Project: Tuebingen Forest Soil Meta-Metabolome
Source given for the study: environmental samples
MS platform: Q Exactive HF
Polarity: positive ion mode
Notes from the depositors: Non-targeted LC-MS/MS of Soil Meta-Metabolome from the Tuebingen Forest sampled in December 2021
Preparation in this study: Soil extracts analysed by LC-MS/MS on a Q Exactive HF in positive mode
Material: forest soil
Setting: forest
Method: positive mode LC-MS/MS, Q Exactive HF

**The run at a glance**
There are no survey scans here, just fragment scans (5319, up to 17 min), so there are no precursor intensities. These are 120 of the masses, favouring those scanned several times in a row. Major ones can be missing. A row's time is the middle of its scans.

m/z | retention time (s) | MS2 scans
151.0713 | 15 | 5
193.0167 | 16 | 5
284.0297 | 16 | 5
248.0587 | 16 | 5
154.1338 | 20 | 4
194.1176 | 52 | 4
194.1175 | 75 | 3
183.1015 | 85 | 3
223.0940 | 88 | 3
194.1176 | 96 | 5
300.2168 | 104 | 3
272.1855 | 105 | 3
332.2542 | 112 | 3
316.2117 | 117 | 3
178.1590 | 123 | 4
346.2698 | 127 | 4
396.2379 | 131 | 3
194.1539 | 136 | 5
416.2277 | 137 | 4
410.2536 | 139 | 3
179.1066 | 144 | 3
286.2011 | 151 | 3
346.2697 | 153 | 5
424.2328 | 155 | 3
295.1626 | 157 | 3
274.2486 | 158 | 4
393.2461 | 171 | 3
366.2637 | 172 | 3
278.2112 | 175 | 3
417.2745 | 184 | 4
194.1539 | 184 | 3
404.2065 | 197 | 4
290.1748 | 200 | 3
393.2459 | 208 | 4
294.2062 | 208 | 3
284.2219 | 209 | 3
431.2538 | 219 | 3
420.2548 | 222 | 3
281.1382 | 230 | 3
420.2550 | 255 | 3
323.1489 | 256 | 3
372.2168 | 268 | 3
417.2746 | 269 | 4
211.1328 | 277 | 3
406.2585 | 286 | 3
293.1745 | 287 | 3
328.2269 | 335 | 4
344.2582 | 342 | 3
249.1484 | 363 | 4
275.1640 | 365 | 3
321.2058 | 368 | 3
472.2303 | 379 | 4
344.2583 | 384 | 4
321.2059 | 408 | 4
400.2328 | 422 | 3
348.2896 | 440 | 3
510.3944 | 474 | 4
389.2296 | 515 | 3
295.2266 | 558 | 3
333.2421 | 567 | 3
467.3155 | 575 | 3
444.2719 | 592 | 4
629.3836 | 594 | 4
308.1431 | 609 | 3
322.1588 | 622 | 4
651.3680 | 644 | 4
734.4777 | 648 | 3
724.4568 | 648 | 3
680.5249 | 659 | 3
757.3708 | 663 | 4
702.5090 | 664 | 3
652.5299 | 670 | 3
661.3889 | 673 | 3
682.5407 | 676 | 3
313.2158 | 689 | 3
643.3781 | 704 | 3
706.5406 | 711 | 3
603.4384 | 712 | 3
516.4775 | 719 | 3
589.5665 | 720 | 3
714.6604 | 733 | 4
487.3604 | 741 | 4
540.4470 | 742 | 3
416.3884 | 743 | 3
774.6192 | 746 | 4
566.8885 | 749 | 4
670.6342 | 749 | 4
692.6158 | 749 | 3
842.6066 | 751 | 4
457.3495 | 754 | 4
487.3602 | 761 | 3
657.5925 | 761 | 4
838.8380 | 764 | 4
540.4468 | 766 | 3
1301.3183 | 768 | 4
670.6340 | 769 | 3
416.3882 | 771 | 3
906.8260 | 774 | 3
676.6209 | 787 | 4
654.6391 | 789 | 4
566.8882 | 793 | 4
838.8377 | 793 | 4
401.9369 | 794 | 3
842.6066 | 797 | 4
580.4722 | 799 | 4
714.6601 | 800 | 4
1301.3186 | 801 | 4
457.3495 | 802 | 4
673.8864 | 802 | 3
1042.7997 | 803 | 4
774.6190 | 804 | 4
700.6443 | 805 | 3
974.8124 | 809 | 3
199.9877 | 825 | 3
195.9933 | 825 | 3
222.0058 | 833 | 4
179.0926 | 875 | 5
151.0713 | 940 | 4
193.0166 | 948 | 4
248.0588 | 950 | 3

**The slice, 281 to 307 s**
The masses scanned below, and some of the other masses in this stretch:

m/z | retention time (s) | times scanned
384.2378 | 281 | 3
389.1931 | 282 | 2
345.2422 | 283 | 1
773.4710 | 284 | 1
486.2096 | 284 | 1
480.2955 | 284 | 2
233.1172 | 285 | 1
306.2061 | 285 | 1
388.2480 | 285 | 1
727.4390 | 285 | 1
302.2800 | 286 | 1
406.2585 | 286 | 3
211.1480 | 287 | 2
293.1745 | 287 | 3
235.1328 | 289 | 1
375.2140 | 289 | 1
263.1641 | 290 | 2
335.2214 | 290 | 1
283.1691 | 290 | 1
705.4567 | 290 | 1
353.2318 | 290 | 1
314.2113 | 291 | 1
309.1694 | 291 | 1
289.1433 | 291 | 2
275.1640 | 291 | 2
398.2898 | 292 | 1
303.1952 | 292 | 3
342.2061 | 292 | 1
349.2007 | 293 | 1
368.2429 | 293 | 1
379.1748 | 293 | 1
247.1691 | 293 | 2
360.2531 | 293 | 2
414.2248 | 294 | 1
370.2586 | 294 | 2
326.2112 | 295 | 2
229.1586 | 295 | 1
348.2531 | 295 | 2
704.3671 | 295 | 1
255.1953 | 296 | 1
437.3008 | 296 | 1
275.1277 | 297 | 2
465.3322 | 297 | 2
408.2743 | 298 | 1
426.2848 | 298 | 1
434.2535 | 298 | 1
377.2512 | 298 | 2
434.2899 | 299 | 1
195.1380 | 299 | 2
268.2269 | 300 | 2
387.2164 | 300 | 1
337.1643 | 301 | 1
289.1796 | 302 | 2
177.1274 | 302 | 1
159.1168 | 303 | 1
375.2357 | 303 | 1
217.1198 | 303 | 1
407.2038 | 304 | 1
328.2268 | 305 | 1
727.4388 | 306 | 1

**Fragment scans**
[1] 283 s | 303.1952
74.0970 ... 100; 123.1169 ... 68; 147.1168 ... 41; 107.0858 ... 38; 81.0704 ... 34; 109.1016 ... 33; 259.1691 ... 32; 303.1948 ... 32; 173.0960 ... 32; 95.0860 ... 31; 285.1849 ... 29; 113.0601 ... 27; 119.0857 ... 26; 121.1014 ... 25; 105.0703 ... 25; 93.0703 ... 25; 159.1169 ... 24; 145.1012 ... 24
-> Ion C19H27O3+, likely [M+H]+ of C19H26O3; structure open. Estimated probability 0.85.
Annotated peaks: 81.0704 C6H9+; 93.0703 C7H9+; 95.0860 C7H11+; 105.0703 C8H9+; 107.0858 C8H11+; 109.1016 C8H13+; 113.0601 C6H9O2+; 119.0857 C9H11+; 173.0960 C12H13O+; 259.1691 C17H23O2+; 285.1849 C19H25O2+; 303.1948 precursor
Ranked candidates for C19H26O3 [M+H]+: Allethrin, C=CCC1=C(C)C(OC(=O)C2C(C=C(C)C)C2(C)C)CC1=O, p=16%; CC1(C(=O)O)CCCC2(C)C3=CCC4CC3(CCC12)CC4=O, p=13%; CC12CCC3C(CCC4C(=O)C(=O)CCC43C)C1CCC2=O, p=3%; not listed, p=68%

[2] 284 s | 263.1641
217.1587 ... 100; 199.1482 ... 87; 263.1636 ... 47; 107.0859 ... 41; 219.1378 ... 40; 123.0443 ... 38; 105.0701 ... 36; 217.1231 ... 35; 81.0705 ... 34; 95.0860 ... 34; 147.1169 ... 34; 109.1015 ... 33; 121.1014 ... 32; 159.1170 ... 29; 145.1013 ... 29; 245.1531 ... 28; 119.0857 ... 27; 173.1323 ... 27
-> Ion C16H23O3+, likely [M+H]+ of C16H22O3; structure open. Estimated probability 0.90.
Annotated peaks: 81.0705 C6H9+; 95.0860 C7H11+; 105.0701 C8H9+; 107.0859 C8H11+; 109.1015 C8H13+; 119.0857 C9H11+; 123.0443 C7H7O2+; 199.1482 C15H19+; 217.1231 C14H17O2+; 217.1587 C15H21O+; 219.1378 C14H19O2+; 245.1531 C16H21O2+; 263.1636 precursor

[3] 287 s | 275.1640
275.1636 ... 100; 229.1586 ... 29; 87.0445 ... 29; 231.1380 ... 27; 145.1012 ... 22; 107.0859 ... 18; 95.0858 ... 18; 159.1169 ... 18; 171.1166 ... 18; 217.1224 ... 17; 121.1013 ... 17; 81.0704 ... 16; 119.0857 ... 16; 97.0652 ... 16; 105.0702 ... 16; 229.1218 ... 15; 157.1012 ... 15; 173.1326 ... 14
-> Ion formula C17H23O3+; adduct and structure open. Estimated probability 0.99.
Annotated peaks: 81.0704 C6H9+; 87.0445 C4H7O2+; 95.0858 C7H11+; 97.0652 C6H9O+; 105.0702 C8H9+; 107.0859 C8H11+; 119.0857 C9H11+; 157.1012 C12H13+; 171.1166 C13H15+; 217.1224 C14H17O2+; 229.1218 C15H17O2+; 229.1586 C16H21O+; 231.1380 C15H19O2+; 275.1636 precursor

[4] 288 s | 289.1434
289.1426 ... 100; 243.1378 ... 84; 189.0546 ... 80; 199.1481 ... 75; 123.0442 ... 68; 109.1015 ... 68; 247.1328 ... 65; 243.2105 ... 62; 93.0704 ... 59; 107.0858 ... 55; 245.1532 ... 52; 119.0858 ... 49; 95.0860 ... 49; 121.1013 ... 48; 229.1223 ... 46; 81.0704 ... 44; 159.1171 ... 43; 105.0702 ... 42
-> Ion formula C17H21O4+; adduct and structure open. Estimated probability 1.00.
Annotated peaks: 81.0704 C6H9+; 93.0704 C7H9+; 95.0860 C7H11+; 105.0702 C8H9+; 107.0858 C8H11+; 109.1015 C8H13+; 119.0858 C9H11+; 123.0442 C7H7O2+; 189.0546 C11H9O3+; 199.1481 C15H19+; 229.1223 C15H17O2+; 243.1378 C16H19O2+; 245.1532 C16H21O2+; 247.1328 C15H19O3+; 289.1426 precursor
Ranked candidates for C17H22O5 [M+H-H2O]+: Tenulin, CC1CC2OC(=O)C3(C)C2C(OC3(C)O)C2(C)C(=O)C=CC12, p=39%; CC1CCC23C4C(=O)OC2(C1)OC1OC(=O)C4C1(C)C3(C)C, p=7%; CC(=O)C1(C)CCCC2(C)C3=CC(=O)OC(O)C3=CC(O)C12, p=6%; CC(=O)C1(C)CCCC2(C)C3=CC(=O)OCC34OC4C(O)C12, p=4%; not listed, p=44%

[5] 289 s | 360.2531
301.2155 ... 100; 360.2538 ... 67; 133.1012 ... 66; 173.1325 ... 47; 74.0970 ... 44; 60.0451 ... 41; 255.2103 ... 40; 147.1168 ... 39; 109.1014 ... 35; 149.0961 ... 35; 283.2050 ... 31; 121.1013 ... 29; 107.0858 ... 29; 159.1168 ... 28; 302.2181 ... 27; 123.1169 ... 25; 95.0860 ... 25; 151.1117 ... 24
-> Ion C22H34NO3+, likely [M+H]+ of C22H33NO3; structure open. Estimated probability 0.83. Likely class: Prenol lipids.
Annotated peaks: 60.0451 C2H6NO+; 74.0970 C4H12N+; 95.0860 C7H11+; 107.0858 C8H11+; 109.1014 C8H13+; 151.1117 C10H15O+; 255.2103 C19H27+; 360.2538 precursor

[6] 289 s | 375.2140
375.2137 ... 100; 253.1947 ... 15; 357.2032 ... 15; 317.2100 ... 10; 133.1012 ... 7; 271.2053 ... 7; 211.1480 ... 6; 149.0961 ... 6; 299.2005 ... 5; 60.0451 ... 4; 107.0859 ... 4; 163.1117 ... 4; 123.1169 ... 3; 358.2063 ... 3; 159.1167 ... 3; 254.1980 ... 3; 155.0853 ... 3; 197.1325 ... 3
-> Ion C20H32NaO5+, likely [M+Na]+ of C20H32O5; structure open. Estimated probability 0.97.
Annotated peaks: 107.0859 C8H11+; 155.0853 C12H11+; 163.1117 C11H15O+; 197.1325 C15H17+; 253.1947 C19H25+; 271.2053 C19H27O+; 299.2005 C20H27O2+; 317.2100 C18H30NaO3+; 357.2032 C20H30NaO4+; 375.2137 precursor

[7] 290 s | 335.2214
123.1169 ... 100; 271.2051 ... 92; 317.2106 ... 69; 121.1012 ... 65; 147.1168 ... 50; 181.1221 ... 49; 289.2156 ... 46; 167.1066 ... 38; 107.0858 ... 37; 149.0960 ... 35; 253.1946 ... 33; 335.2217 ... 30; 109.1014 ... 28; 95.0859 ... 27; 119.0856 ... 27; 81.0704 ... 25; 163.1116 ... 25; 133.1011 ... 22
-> Ion C20H31O4+, likely [M+H]+ of C20H30O4; structure open. Estimated probability 0.94.
Annotated peaks: 81.0704 C6H9+; 95.0859 C7H11+; 107.0858 C8H11+; 109.1014 C8H13+; 119.0856 C9H11+; 163.1116 C11H15O+; 167.1066 C10H15O2+; 181.1221 C11H17O2+; 253.1946 C19H25+; 271.2051 C19H27O+; 317.2106 C20H29O3+; 335.2217 precursor
Ranked candidates for C20H30O4 [M+H]+: C=CC1(C)CC(O)C2(CCC3C(C)(C(=O)O)CCCC3(C)C2=O)C1, p=12%; CC1(C(=O)O)CCCC2(C)C3CCC4CC3(CCC12)CC4C(=O)O, p=10%; Agathic acid, C=C1CCC2C(C)(C(=O)O)CCCC2(C)C1CCC(C)=CC(=O)O, p=5%; CC12CCC3C4(C)CCCC(C)(C(=O)O)C4CCC3(C1)C(O)C2=O, p=4%; CC1C(=O)C23CCC4C(C)(C(=O)O)CCCC4(C)C2(O)CCC1C3, p=4%; not listed, p=65%

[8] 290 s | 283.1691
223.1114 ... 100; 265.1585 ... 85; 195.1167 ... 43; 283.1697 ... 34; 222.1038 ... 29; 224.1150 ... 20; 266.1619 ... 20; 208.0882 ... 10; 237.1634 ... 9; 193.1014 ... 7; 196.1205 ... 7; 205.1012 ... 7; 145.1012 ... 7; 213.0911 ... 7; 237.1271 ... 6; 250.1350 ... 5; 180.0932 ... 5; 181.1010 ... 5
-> Ion formula C19H23O2+; adduct and structure open. Estimated probability 1.00.
Annotated peaks: 181.1010 C14H13+; 193.1014 C15H13+; 195.1167 C15H15+; 205.1012 C16H13+; 213.0911 C14H13O2+; 222.1038 C16H14O+•; 223.1114 C16H15O+; 237.1271 C17H17O+; 237.1634 C18H21+; 265.1585 C19H21O+; 283.1697 precursor

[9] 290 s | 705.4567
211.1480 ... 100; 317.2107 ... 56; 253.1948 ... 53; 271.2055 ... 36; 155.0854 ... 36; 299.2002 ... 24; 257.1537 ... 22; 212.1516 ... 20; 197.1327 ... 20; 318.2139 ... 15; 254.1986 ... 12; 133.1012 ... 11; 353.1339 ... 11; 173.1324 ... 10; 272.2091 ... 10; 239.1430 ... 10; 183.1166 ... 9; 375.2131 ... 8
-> Comes out with scan 6, and together they fit one molecule, C20H32O5, as [M+Na]+ there and [2M+H]+ here. That would make the ion C40H65O10+.
Annotated peaks: 155.0854 C12H11+; 183.1166 C14H15+; 197.1327 C15H17+; 211.1480 C16H19+; 239.1430 C17H19O+; 253.1948 C19H25+; 257.1537 C17H21O2+; 271.2055 C19H27O+; 299.2002 C20H27O2+; 317.2107 C20H29O3+

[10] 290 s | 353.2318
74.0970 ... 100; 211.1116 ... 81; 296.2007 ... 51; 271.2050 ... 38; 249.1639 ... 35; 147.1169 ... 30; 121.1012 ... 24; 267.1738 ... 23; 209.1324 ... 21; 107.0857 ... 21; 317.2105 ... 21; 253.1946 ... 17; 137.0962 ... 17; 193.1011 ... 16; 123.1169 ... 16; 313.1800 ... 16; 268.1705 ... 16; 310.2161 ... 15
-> Comes out with scan 6, and together they fit one molecule, C20H32O5, as [M+Na]+ there and [M+H]+ here. That would make the ion C20H33O5+.
Annotated peaks: 107.0857 C8H11+; 137.0962 C9H13O+; 193.1011 C15H13+; 249.1639 C19H21+; 253.1946 C19H25+; 267.1738 C19H23O+

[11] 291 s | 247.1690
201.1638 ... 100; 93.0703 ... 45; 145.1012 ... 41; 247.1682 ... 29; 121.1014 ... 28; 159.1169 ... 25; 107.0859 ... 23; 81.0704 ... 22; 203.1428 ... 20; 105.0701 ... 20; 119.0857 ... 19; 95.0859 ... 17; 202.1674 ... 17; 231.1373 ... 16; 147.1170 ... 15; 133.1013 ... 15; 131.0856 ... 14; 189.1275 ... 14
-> Ion formula C16H23O2+; adduct and structure open. Estimated probability 1.00.
Annotated peaks: 81.0704 C6H9+; 93.0703 C7H9+; 95.0859 C7H11+; 105.0701 C8H9+; 107.0859 C8H11+; 119.0857 C9H11+; 189.1275 C13H17O+; 201.1638 C15H21+; 203.1428 C14H19O+; 247.1682 precursor

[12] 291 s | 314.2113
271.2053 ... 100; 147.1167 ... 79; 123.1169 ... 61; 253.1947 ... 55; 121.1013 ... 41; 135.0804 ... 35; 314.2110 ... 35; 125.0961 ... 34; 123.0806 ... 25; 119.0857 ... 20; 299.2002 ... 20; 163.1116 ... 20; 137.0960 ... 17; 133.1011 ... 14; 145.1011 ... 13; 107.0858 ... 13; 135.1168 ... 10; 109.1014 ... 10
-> Best ion formula, uncertain: C20H28NO2+. Estimated probability 0.77.
Annotated peaks: 107.0858 C8H11+; 109.1014 C8H13+; 119.0857 C9H11+; 123.0806 C8H11O+; 125.0961 C8H13O+; 135.0804 C9H11O+; 137.0960 C9H13O+; 163.1116 C11H15O+; 253.1947 C19H25+; 271.2053 C19H27O+; 314.2110 precursor

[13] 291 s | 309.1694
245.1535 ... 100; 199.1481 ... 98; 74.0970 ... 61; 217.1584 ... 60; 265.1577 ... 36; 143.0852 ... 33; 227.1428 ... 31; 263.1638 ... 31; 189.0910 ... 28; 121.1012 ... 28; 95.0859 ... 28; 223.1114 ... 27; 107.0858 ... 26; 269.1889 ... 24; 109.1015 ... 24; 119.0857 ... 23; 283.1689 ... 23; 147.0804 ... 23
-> Ion C17H25O5+, likely [M+H]+ of C17H24O5; structure open. Estimated probability 0.92.
Annotated peaks: 95.0859 C7H11+; 107.0858 C8H11+; 109.1015 C8H13+; 119.0857 C9H11+; 143.0852 C11H11+; 147.0804 C10H11O+; 189.0910 C12H13O2+; 199.1481 C15H19+; 217.1584 C15H21O+; 223.1114 C16H15O+; 227.1428 C16H19O+; 245.1535 C16H21O2+; 263.1638 C16H23O3+
Ranked candidates for C17H24O5 [M+H]+: CC1(C(=O)O)CCCC2(C)C1CC(O)C1=CC(=O)CCC12O, p=17%; not listed, p=83%

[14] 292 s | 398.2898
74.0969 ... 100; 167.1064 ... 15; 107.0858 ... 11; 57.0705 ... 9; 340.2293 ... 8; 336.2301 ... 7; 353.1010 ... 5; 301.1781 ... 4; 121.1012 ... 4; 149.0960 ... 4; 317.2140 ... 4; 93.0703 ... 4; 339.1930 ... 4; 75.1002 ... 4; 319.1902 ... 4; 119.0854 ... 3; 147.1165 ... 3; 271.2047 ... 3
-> Ion formula C22H40NO5+; adduct and structure open. Estimated probability 0.93.
Annotated peaks: 57.0705 C4H9+; 74.0969 C4H12N+; 107.0858 C8H11+; 167.1064 C10H15O2+

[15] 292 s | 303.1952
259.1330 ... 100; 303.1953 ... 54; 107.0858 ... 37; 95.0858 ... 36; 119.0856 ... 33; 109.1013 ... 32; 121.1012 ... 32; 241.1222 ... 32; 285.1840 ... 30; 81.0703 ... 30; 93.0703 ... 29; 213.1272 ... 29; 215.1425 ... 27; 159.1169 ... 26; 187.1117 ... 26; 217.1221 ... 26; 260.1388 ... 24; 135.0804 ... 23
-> Ion formula C19H27O3+; adduct and structure open. Estimated probability 1.00.
Annotated peaks: 81.0703 C6H9+; 93.0703 C7H9+; 95.0858 C7H11+; 107.0858 C8H11+; 109.1013 C8H13+; 119.0856 C9H11+; 135.0804 C9H11O+; 187.1117 C13H15O+; 213.1272 C15H17O+; 215.1425 C15H19O+; 217.1221 C14H17O2+; 241.1222 C16H17O2+; 259.1330 C16H19O3+; 303.1953 precursor

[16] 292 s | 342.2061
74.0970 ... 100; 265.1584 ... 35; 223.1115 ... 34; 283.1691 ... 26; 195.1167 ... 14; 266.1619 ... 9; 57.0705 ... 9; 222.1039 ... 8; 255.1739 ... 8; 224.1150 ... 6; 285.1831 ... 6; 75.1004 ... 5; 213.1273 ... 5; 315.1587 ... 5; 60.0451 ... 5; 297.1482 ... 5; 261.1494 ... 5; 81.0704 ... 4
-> Best ion formula, uncertain: C21H28NO3+. Estimated probability 0.84.
Annotated peaks: 57.0705 C4H9+; 60.0451 C2H6NO+; 74.0970 C4H12N+; 81.0704 C6H9+; 195.1167 C15H15+; 213.1273 C15H17O+; 223.1115 C16H15O+; 255.1739 C18H23O+; 261.1494 C16H21O3+; 265.1584 C19H21O+; 283.1691 C19H23O2+; 297.1482 C19H21O3+

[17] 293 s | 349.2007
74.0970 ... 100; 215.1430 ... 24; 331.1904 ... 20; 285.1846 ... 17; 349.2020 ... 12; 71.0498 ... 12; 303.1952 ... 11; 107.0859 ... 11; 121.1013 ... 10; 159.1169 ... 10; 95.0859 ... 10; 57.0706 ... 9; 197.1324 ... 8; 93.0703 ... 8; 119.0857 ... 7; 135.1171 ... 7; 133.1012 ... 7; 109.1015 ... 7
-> Ion C20H29O5+, likely [M+H]+ of C20H28O5; structure open. Estimated probability 0.93.
Annotated peaks: 57.0706 C4H9+; 71.0498 C4H7O+; 93.0703 C7H9+; 95.0859 C7H11+; 107.0859 C8H11+; 109.1015 C8H13+; 119.0857 C9H11+; 197.1324 C15H17+; 215.1430 C15H19O+; 285.1846 C19H25O2+; 303.1952 C19H27O3+; 331.1904 C20H27O4+; 349.2020 precursor

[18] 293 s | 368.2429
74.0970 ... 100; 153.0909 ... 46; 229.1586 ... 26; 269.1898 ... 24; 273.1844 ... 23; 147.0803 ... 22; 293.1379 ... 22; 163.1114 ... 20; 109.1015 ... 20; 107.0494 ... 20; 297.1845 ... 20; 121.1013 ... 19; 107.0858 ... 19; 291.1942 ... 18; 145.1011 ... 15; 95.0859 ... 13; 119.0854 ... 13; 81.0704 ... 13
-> Ion formula C20H34NO5+; adduct and structure open. Estimated probability 0.98.
Annotated peaks: 81.0704 C6H9+; 95.0859 C7H11+; 107.0494 C7H7O+; 107.0858 C8H11+; 109.1015 C8H13+; 119.0854 C9H11+; 147.0803 C10H11O+; 153.0909 C9H13O2+; 163.1114 C11H15O+; 269.1898 C19H25O+; 273.1844 C18H25O2+; 297.1845 C20H25O2+

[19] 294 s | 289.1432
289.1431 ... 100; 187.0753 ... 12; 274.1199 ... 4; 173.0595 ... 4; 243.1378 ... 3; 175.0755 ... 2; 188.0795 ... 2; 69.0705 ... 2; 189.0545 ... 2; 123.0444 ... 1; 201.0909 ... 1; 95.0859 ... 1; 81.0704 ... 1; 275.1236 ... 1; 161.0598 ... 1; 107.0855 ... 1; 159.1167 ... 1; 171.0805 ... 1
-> Ion formula C17H21O4+; adduct and structure open. Estimated probability 0.99.
Annotated peaks: 69.0705 C5H9+; 81.0704 C6H9+; 95.0859 C7H11+; 107.0855 C8H11+; 123.0444 C7H7O2+; 161.0598 C10H9O2+; 171.0805 C12H11O+; 173.0595 C11H9O2+; 175.0755 C11H11O2+; 187.0753 C12H11O2+; 189.0545 C11H9O3+; 201.0909 C13H13O2+; 243.1378 C16H19O2+; 274.1199 C16H18O4+•; 289.1431 precursor
Ranked candidates for C17H20O4 [M+H]+: CC1(C(=O)O)CCCC2(C)c3ccc(O)cc3C(=O)CC12, p=24%; CC1(C)CCCC2(C)c3cc(O)c(O)cc3C(=O)C(=O)C12, p=15%; not listed, p=61%

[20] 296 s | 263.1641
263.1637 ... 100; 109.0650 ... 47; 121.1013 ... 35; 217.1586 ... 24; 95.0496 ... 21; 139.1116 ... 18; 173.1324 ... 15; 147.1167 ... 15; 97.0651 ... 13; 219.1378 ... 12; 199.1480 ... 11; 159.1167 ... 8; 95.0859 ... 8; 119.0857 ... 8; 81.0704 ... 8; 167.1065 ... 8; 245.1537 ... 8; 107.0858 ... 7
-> Ion C16H23O3+, likely [M+H]+ of C16H22O3; structure open. Estimated probability 0.90.
Annotated peaks: 81.0704 C6H9+; 95.0496 C6H7O+; 95.0859 C7H11+; 97.0651 C6H9O+; 107.0858 C8H11+; 109.0650 C7H9O+; 119.0857 C9H11+; 139.1116 C9H15O+; 167.1065 C10H15O2+; 199.1480 C15H19+; 217.1586 C15H21O+; 219.1378 C14H19O2+; 245.1537 C16H21O2+; 263.1637 precursor

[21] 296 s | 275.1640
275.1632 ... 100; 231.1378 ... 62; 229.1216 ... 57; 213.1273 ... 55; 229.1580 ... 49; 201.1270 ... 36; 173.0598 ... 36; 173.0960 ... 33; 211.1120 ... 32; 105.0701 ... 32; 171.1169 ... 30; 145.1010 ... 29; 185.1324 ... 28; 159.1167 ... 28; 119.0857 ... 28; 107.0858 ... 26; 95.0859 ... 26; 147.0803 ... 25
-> Ion formula C17H23O3+; adduct and structure open. Estimated probability 1.00.
Annotated peaks: 95.0859 C7H11+; 105.0701 C8H9+; 107.0858 C8H11+; 119.0857 C9H11+; 147.0803 C10H11O+; 171.1169 C13H15+; 173.0598 C11H9O2+; 173.0960 C12H13O+; 185.1324 C14H17+; 201.1270 C14H17O+; 211.1120 C15H15O+; 213.1273 C15H17O+; 231.1378 C15H19O2+; 275.1632 precursor
Ranked candidates for C17H22O3 [M+H]+: Podocarpic acid, CC1(C(=O)O)CCCC2(C)c3cc(O)ccc3CCC12, p=33%; C=C1CCCC2(C)Cc3occ(C)c3C(OC(C)=O)C12, p=4%; not listed, p=63%

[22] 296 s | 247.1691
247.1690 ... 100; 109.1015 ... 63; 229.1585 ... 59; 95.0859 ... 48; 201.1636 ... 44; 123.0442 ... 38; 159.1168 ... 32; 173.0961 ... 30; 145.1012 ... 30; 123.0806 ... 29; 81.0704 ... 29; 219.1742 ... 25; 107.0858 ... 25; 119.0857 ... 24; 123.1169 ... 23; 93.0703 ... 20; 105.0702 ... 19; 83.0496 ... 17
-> Ion formula C16H23O2+; adduct and structure open. Estimated probability 1.00.
Annotated peaks: 81.0704 C6H9+; 83.0496 C5H7O+; 93.0703 C7H9+; 95.0859 C7H11+; 105.0702 C8H9+; 107.0858 C8H11+; 109.1015 C8H13+; 119.0857 C9H11+; 123.0442 C7H7O2+; 123.0806 C8H11O+; 173.0961 C12H13O+; 201.1636 C15H21+; 219.1742 C15H23O+; 229.1585 C16H21O+; 247.1690 precursor

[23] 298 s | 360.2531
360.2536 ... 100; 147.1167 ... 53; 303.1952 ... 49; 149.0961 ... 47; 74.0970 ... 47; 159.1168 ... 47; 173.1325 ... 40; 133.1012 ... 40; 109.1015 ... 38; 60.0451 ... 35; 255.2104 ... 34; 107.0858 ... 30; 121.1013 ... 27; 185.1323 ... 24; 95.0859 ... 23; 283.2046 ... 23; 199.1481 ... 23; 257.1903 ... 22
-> Ion C22H34NO3+, likely [M+H]+ of C22H33NO3; structure open. Estimated probability 0.72.
Annotated peaks: 60.0451 C2H6NO+; 74.0970 C4H12N+; 95.0859 C7H11+; 107.0858 C8H11+; 109.1015 C8H13+; 185.1323 C14H17+; 199.1481 C15H19+; 255.2104 C19H27+; 257.1903 C18H25O+; 303.1952 C19H27O3+; 360.2536 precursor

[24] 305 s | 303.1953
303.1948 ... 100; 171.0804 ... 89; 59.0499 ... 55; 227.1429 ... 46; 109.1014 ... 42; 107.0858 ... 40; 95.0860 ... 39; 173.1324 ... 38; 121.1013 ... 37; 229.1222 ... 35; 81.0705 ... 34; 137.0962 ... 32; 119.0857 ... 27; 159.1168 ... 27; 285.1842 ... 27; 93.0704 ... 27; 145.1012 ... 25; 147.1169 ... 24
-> Ion formula C19H27O3+; adduct and structure open. Estimated probability 1.00.
Annotated peaks: 59.0499 C3H7O+; 81.0705 C6H9+; 93.0704 C7H9+; 95.0860 C7H11+; 107.0858 C8H11+; 109.1014 C8H13+; 119.0857 C9H11+; 137.0962 C9H13O+; 171.0804 C12H11O+; 227.1429 C16H19O+; 229.1222 C15H17O2+; 303.1948 precursor

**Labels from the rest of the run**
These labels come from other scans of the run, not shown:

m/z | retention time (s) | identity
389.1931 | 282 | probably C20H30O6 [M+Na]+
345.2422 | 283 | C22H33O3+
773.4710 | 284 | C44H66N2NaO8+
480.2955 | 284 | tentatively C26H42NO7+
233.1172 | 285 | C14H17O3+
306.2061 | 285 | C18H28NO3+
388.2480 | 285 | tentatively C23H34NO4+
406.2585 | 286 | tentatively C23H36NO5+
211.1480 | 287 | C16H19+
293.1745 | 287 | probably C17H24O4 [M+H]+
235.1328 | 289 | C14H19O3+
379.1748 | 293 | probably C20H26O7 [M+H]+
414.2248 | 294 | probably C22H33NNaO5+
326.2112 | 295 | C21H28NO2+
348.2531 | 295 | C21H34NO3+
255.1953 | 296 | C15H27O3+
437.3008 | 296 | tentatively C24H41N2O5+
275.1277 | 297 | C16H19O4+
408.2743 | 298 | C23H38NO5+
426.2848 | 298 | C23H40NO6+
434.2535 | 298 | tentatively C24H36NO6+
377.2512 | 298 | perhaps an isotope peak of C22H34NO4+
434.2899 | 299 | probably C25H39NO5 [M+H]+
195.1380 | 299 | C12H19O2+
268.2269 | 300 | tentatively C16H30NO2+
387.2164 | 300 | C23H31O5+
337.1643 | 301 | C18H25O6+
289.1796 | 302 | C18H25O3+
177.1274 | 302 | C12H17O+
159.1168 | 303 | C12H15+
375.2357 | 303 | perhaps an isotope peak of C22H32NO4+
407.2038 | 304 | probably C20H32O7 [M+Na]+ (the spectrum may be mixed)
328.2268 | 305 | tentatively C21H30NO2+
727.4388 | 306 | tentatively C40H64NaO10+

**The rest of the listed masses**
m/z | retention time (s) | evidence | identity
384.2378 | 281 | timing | probably [M+NH4]+ of the molecule that gives 389.1931 (C20H30O6)
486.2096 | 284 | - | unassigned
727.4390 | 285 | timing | probably [2M+Na]+ of the molecule that gives 375.2140 (C20H32O5)
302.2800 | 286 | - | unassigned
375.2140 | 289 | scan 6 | probably C20H32O5 [M+Na]+
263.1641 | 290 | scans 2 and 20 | probably C16H22O3 [M+H]+
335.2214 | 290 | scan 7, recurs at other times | probably C20H30O4 [M+H]+ (perhaps background, or a peak's tail)
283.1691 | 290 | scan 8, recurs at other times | C19H23O2+ (perhaps background, or a peak's tail)
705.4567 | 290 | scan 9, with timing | probably [2M+H]+ of the molecule that gives 375.2140 (C20H32O5)
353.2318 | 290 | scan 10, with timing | probably [M+H]+ of the molecule that gives 375.2140 (C20H32O5)
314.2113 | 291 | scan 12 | tentatively C20H28NO2+
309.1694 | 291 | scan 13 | probably C17H24O5 [M+H]+
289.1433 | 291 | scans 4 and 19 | C17H21O4+
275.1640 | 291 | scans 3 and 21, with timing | probably [M+H-H2O]+ of the molecule that gives 293.1745 (C17H24O4)
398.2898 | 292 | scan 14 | C22H40NO5+
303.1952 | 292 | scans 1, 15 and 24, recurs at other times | probably C19H26O3 [M+H]+ (perhaps background, or a peak's tail)
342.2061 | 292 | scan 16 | tentatively C21H28NO3+
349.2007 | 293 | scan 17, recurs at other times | probably C20H28O5 [M+H]+ (perhaps background, or a peak's tail)
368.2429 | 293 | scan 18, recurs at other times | C20H34NO5+ (perhaps background, or a peak's tail)
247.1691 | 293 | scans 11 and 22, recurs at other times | C16H23O2+ (perhaps background, or a peak's tail)
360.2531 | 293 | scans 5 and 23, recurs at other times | probably C22H33NO3 [M+H]+ (perhaps background, or a peak's tail)
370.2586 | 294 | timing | probably [M+NH4]+ of the molecule that gives 375.2140 (C20H32O5)
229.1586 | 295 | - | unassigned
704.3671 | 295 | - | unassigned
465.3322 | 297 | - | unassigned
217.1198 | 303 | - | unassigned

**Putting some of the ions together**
- At 282 s, 2 masses probably come from one molecule, C20H30O6: 389.1931 [M+Na]+ and 384.2378 [M+NH4]+.
- At 287 s, 2 masses probably come from one molecule, C17H24O4: 293.1745 [M+H]+ and 275.1640 [M+H-H2O]+.
- At 289 s, 5 masses probably come from one molecule, C20H32O5: 375.2140 [M+Na]+, 353.2318 [M+H]+, 370.2586 [M+NH4]+, 705.4567 [2M+H]+ and 727.4390 [2M+Na]+.